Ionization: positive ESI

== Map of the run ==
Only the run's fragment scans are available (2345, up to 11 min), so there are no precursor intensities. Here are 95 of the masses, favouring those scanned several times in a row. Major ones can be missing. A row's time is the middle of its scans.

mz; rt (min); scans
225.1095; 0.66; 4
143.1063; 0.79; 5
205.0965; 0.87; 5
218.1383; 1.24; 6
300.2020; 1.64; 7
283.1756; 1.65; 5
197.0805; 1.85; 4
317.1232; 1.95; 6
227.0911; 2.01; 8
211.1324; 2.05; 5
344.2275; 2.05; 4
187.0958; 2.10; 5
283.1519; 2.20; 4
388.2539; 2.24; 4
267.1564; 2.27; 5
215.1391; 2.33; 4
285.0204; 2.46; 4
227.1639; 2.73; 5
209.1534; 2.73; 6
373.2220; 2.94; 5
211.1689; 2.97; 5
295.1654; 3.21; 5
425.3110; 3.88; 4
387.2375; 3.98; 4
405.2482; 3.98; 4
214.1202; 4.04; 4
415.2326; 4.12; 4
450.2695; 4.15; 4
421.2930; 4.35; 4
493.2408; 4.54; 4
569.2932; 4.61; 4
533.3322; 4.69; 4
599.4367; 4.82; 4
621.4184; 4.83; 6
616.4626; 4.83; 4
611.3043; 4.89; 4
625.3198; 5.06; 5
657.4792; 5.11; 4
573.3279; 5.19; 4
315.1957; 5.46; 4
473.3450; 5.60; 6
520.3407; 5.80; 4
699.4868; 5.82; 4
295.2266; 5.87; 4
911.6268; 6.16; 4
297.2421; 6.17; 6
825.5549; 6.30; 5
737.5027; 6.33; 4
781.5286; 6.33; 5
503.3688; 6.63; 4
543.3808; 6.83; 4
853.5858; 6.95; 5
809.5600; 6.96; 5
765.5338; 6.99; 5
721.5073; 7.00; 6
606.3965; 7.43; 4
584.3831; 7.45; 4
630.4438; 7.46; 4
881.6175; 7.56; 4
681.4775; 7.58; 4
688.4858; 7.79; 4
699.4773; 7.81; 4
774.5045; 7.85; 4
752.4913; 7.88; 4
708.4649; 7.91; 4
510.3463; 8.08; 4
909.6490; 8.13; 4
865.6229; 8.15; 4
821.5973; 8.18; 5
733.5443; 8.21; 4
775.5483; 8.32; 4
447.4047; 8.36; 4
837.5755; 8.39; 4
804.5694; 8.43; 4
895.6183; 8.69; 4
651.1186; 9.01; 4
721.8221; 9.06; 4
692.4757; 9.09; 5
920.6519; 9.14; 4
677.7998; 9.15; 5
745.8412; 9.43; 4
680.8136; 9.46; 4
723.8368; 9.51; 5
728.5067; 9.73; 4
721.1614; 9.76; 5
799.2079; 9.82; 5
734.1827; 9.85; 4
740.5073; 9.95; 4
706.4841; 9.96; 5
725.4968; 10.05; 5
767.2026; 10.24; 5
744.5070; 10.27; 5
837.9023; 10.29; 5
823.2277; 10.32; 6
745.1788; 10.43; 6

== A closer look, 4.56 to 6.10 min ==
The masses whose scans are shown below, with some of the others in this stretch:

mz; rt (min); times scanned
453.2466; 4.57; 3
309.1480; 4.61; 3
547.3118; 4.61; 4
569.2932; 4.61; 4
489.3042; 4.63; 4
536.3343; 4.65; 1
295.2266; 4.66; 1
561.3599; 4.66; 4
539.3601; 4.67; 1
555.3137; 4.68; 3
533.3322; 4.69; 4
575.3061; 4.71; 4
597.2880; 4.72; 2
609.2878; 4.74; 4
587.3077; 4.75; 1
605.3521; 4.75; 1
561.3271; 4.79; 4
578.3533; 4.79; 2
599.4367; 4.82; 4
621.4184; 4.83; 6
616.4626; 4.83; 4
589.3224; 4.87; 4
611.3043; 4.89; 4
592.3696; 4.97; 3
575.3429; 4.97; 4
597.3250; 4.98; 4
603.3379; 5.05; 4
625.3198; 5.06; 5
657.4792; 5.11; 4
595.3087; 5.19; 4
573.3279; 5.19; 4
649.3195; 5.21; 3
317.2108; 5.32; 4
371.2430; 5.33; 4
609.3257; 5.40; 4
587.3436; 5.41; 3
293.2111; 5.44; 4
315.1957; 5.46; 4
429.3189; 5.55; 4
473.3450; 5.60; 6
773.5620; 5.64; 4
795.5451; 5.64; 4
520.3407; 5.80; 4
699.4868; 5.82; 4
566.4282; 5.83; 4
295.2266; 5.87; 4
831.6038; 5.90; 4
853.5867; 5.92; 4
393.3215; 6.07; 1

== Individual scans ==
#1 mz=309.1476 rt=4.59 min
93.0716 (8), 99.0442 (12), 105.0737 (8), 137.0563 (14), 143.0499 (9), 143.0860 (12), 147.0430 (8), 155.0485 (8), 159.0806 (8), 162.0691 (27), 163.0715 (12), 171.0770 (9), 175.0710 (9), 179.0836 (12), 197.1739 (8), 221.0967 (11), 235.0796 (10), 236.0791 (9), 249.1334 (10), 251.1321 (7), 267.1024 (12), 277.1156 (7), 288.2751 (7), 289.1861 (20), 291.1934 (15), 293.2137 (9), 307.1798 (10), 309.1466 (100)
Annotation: Composition C20H21O3+; not identified further. This scan alone may not settle the call.

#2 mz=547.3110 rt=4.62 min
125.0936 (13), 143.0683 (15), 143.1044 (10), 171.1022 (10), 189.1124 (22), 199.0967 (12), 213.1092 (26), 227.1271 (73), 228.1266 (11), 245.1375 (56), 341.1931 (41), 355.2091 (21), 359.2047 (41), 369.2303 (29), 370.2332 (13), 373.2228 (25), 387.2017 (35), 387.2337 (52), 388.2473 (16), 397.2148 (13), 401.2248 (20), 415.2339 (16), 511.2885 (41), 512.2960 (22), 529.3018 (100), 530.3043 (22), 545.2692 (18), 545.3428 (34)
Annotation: Tentative composition C27H47O11+.
Peak formulas, by exact mass: 189.1124 = C9H17O4+; 199.0967 = C10H15O4+; 227.1271 = C12H19O4+; 245.1375 = C12H21O5+; 355.2091 = C19H31O6+; 359.2047 = C18H31O7+; 373.2228 = C19H33O7+; 387.2017 = C19H31O8+; 511.2885 = C27H43O9+; 512.2960 = C27H44O9+•; 529.3018 = C27H45O10+

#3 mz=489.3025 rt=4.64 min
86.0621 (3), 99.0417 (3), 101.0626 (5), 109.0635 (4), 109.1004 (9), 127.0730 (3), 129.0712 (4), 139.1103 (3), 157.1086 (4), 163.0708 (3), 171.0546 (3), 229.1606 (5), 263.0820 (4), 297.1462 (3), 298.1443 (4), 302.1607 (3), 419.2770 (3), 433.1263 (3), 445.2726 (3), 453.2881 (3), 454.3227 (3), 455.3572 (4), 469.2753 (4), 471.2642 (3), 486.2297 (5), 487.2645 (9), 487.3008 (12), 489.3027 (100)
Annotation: Tentative composition C23H46NaO9+. Another ion of the same compound would help confirm this.

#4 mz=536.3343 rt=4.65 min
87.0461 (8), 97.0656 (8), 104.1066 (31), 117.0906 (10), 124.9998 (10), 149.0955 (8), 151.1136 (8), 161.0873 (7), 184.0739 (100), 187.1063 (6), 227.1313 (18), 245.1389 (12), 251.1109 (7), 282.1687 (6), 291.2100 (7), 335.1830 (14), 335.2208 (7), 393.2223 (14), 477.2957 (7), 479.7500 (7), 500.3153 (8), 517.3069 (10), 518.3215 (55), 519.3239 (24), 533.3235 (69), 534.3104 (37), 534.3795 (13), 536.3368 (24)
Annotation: Likely formula C26H50NO8P ([M+H]+, ion C26H51NO8P+).

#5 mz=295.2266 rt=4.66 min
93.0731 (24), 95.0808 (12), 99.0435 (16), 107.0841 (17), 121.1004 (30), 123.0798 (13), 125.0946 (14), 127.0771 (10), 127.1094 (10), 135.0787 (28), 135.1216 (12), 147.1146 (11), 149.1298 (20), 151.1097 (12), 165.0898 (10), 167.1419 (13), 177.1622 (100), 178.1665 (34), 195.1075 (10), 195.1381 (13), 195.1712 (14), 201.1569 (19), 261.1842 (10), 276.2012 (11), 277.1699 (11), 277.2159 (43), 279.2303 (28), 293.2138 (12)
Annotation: Composition C18H31O3+; not identified further.

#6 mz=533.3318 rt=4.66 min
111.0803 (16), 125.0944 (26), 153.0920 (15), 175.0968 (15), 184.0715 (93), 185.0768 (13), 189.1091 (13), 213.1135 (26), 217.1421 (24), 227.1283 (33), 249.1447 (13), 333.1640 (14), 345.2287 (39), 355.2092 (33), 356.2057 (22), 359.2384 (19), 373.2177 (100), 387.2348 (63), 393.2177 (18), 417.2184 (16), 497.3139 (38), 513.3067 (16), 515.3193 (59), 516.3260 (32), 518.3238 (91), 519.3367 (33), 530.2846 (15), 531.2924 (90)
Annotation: Losses from the precursor: H2O to 515.3193. By mass alone: 111.0803 C7H11O+. No formula scored well. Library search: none.

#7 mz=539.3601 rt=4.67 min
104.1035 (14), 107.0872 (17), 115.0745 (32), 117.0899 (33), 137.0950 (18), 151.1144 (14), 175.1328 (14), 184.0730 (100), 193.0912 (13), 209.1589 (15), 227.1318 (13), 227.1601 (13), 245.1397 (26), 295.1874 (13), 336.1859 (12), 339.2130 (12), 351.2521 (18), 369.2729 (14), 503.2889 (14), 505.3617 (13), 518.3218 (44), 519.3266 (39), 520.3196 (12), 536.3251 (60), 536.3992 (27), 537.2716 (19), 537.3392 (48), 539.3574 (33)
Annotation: No formula scored well. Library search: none.

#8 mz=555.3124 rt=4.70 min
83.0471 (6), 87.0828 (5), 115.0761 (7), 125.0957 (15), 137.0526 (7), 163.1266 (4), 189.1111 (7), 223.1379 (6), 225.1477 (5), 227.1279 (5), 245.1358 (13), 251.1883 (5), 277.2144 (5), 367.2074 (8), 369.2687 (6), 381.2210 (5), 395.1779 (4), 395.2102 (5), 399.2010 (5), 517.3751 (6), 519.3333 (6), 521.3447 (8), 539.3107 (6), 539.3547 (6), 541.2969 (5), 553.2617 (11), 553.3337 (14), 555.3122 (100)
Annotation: Tentative composition C27H48NaO10+. Another ion of the same compound would help confirm this.

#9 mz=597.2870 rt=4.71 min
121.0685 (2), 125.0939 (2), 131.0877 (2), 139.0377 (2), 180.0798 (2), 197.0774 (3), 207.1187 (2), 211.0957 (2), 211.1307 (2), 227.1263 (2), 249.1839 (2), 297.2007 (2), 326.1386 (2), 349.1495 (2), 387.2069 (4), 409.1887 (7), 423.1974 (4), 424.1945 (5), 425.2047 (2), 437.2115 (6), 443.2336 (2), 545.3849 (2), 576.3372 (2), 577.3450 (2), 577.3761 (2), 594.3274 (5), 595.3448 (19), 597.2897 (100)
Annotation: Tentative composition C28H46NaO12+. This scan alone may not settle the call.

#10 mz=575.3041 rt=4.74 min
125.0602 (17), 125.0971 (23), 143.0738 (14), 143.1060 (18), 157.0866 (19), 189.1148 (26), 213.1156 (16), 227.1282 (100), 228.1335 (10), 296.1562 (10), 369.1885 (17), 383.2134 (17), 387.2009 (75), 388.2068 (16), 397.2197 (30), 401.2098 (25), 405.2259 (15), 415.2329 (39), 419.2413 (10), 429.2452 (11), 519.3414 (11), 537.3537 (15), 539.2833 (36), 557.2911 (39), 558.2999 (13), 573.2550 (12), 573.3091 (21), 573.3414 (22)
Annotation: Tentative composition C28H47O12+. This scan alone may not settle the call.
Peak formulas, by exact mass: 125.0602 = C7H9O2+; 143.1060 = C8H15O2+; 227.1282 = C12H19O4+; 296.1562 = C23H20+•; 369.1885 = C19H29O7+; 387.2009 = C19H31O8+; 397.2197 = C21H33O7+; 415.2329 = C21H35O8+; 429.2452 = C22H37O8+; 539.2833 = C28H43O10+; 558.2999 = C28H46O11+•

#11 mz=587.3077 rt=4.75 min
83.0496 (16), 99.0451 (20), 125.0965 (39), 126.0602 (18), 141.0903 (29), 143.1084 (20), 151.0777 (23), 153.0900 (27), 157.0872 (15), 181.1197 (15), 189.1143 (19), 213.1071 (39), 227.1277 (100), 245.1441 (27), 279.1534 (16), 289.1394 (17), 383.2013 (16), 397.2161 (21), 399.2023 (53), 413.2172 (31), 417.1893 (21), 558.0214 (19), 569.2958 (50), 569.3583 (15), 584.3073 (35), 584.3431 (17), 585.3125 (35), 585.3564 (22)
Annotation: Losses from the precursor: H2O to 569.2958. By mass alone: 83.0496 C5H7O+. No formula scored well. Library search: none.

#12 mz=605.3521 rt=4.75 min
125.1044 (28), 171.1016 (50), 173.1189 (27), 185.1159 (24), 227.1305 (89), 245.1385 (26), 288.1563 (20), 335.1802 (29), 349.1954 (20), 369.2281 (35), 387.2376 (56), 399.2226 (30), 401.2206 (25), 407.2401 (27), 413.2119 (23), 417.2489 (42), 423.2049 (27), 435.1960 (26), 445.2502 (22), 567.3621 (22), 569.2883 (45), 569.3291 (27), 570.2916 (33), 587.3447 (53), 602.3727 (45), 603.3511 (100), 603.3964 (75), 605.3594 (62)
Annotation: Losses from the precursor: 2 H2O to 569.3291. By mass alone: 171.1016 C9H15O3+. No formula scored well. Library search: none.

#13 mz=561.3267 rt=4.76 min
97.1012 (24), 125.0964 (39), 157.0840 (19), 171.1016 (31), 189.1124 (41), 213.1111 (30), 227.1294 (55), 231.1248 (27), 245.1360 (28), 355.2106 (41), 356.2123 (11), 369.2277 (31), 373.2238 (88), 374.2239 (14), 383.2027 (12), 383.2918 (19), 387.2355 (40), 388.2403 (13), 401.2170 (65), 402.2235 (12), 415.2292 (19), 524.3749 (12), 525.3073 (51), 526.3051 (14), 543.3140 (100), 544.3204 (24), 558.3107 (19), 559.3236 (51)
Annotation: Tentative composition C28H49O11+.
Peak formulas, by exact mass: 97.1012 = C7H13+; 125.0964 = C8H13O+; 171.1016 = C9H15O3+; 189.1124 = C9H17O4+; 213.1111 = C11H17O4+; 355.2106 = C19H31O6+; 369.2277 = C20H33O6+; 383.2918 = C26H39O2+; 387.2355 = C20H35O7+; 401.2170 = C20H33O8+; 402.2235 = C20H34O8+•; 543.3140 = C28H47O10+; 544.3204 = C28H48O10+•

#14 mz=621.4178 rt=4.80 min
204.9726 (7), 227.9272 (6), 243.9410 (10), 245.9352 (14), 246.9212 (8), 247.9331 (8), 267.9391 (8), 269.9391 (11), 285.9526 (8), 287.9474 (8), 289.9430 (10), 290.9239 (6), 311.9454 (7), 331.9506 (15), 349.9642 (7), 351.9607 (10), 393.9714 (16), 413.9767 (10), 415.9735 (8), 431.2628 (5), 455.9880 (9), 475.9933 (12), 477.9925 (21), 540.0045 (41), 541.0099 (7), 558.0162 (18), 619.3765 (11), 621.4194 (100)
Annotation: Composition C30H62NaO11+; not identified further. Another ion of the same compound would help confirm this. Much of the strong signal is not assigned to this ion.

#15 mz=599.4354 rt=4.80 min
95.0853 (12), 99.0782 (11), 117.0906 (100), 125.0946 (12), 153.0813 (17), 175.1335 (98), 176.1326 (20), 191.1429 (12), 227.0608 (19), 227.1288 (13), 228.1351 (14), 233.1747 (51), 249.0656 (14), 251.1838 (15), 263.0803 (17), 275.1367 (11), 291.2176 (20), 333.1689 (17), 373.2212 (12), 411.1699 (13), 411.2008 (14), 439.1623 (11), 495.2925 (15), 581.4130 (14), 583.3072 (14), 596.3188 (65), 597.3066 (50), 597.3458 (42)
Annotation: [M+H]+ of C30H62O11; best candidate, uncertain: PPG (10), CC(O)COC(C)COC(C)COC(C)COC(C)COC(C)COC(C)COC(C)COC(C)COC(C)CO.

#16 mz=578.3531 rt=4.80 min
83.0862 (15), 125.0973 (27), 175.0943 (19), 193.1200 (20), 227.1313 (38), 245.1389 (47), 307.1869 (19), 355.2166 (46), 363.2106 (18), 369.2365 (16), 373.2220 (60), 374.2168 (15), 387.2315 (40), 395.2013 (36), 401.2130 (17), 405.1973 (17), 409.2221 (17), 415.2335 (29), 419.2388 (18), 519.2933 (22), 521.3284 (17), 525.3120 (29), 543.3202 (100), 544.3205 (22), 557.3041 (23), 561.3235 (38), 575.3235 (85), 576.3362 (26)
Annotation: Composition C28H52NO11+; not identified further. This scan alone may not settle the call.

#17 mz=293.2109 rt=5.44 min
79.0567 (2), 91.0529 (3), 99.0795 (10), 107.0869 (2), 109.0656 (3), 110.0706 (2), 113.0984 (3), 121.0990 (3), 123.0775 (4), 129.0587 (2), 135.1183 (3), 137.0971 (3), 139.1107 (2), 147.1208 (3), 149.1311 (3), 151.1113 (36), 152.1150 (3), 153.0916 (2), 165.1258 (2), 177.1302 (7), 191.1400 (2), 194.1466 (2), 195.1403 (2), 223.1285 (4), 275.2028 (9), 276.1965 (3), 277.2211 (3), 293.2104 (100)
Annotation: Composition C18H29O3+; not identified further.
Candidates for C18H28O3 [M+H]+, with the chance of each: 0.14 12,13(S)-EOTrE, CCC=CCC1OC1=CC=CCCCCCCCC(=O)O; 0.10 Mueggelone, CCC=CCC1OC1C=CC1CCCCCCCC(=O)O1; 0.76 other
Peak formulas, by exact mass: 99.0795 = C6H11O+; 139.1107 = C9H15O+; 149.1311 = C11H17+; 151.1113 = C10H15O+; 293.2104 = precursor

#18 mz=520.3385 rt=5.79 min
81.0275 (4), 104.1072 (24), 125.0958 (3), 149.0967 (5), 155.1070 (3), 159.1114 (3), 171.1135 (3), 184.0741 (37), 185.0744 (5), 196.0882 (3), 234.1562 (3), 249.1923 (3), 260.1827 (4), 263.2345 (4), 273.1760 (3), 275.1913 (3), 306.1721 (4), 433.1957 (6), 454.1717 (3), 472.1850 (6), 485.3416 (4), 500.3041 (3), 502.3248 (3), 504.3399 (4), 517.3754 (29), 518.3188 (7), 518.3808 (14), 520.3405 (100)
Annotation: LPC 18:2, C26H50NO7P, [M+H]+; lysophosphatidylcholine by its class-specific fragments.
Peak formulas, by exact mass: 104.1072 = C5H14NO+; 125.0958 = C8H13O+; 155.1070 = C9H15O2+; 520.3405 = precursor

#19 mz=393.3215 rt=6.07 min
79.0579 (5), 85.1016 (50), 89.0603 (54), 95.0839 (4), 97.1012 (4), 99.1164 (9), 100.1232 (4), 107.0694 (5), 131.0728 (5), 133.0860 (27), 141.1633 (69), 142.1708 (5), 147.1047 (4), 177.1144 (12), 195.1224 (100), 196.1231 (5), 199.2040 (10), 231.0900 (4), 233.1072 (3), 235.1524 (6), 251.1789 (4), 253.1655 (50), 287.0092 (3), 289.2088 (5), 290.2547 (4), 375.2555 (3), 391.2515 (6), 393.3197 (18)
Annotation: Likely formula C21H44O6 ([M+H]+, ion C21H45O6+).
Candidates for C21H44O6 [M+H]+, with the chance of each: 0.14 CCCCCCCCCCOCC(C)OCCOCCOCCOCCO (in silico); 0.86 other
Peak formulas, by exact mass: 85.1016 = C6H13+; 97.1012 = C7H13+; 99.1164 = C7H15+; 107.0694 = C4H11O3+; 141.1633 = C10H21+; 195.1224 = C8H19O5+; 235.1524 = C11H23O5+; 393.3197 = precursor

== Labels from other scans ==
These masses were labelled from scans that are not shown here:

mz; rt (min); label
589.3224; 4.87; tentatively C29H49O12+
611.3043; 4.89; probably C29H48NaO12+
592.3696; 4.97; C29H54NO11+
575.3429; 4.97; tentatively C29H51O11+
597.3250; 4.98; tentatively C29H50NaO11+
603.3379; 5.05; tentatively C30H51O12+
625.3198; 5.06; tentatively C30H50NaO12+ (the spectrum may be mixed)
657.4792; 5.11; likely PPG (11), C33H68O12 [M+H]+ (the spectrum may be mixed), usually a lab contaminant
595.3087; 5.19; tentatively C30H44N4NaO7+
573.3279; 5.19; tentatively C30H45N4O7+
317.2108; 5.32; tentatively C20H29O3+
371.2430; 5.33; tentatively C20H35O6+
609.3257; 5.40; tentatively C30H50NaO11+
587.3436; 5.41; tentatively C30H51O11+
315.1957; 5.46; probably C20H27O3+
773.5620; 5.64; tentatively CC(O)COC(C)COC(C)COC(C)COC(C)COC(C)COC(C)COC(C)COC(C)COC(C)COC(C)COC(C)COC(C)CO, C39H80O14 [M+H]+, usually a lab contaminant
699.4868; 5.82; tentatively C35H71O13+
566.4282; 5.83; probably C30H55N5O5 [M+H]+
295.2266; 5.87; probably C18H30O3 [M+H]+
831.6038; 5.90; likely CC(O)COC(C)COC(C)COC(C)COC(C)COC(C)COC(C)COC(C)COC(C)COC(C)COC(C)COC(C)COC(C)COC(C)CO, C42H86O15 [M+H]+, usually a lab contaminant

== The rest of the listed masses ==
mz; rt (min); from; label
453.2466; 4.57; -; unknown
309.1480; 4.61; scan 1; probably C20H21O3+
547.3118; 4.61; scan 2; tentatively C27H47O11+
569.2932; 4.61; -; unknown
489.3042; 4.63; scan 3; tentatively C23H46NaO9+
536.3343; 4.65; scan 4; probably C26H50NO8P [M+H]+
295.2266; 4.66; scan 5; probably C18H31O3+
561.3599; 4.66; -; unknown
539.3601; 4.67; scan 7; unknown
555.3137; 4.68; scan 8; tentatively C27H48NaO10+
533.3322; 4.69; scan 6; unknown
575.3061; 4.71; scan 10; tentatively C28H47O12+
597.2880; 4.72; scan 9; tentatively C28H46NaO12+
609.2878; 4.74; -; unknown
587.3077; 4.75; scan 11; unknown
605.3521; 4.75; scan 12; unknown
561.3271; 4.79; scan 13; tentatively C28H49O11+
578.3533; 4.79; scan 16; probably C28H52NO11+
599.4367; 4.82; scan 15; tentatively PPG (10), C30H62O11 [M+H]+, usually a lab contaminant
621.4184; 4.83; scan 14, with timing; probably [M+Na]+ of the molecule that gives 599.4367 (tentatively PPG (10)), usually a lab contaminant
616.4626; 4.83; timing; probably [M+NH4]+ of the molecule that gives 599.4367 (tentatively PPG (10)), usually a lab contaminant
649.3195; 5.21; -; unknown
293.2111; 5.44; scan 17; C18H29O3+
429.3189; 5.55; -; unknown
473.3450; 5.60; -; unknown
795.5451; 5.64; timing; probably [M+Na]+ of the molecule that gives 773.5620 (C39H80O14), usually a lab contaminant
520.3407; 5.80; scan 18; LPC 18:2, C26H50NO7P [M+H]+
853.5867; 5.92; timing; probably [M+Na]+ of the molecule that gives 831.6038 (C42H86O15), usually a lab contaminant
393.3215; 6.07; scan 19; probably C21H44O6 [M+H]+

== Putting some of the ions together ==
- At 4.82 min, 3 masses probably come from one molecule, tentatively PPG (10) (C30H62O11), usually a lab contaminant: 599.4367 [M+H]+, 621.4184 [M+Na]+ and 616.4626 [M+NH4]+.
- At 5.64 min, 2 masses probably come from one molecule, tentatively CC(O)COC(C)COC(C)COC(C)COC(C)COC(C)COC(C)COC(C)COC(C)COC(C)COC(C)COC(C)COC(C)CO (C39H80O14), usually a lab contaminant: 773.5620 [M+H]+ and 795.5451 [M+Na]+.
- At 5.90 min, 2 masses probably come from one molecule, likely CC(O)COC(C)COC(C)COC(C)COC(C)COC(C)COC(C)COC(C)COC(C)COC(C)COC(C)COC(C)COC(C)COC(C)CO (C42H86O15), usually a lab contaminant: 831.6038 [M+H]+ and 853.5867 [M+Na]+.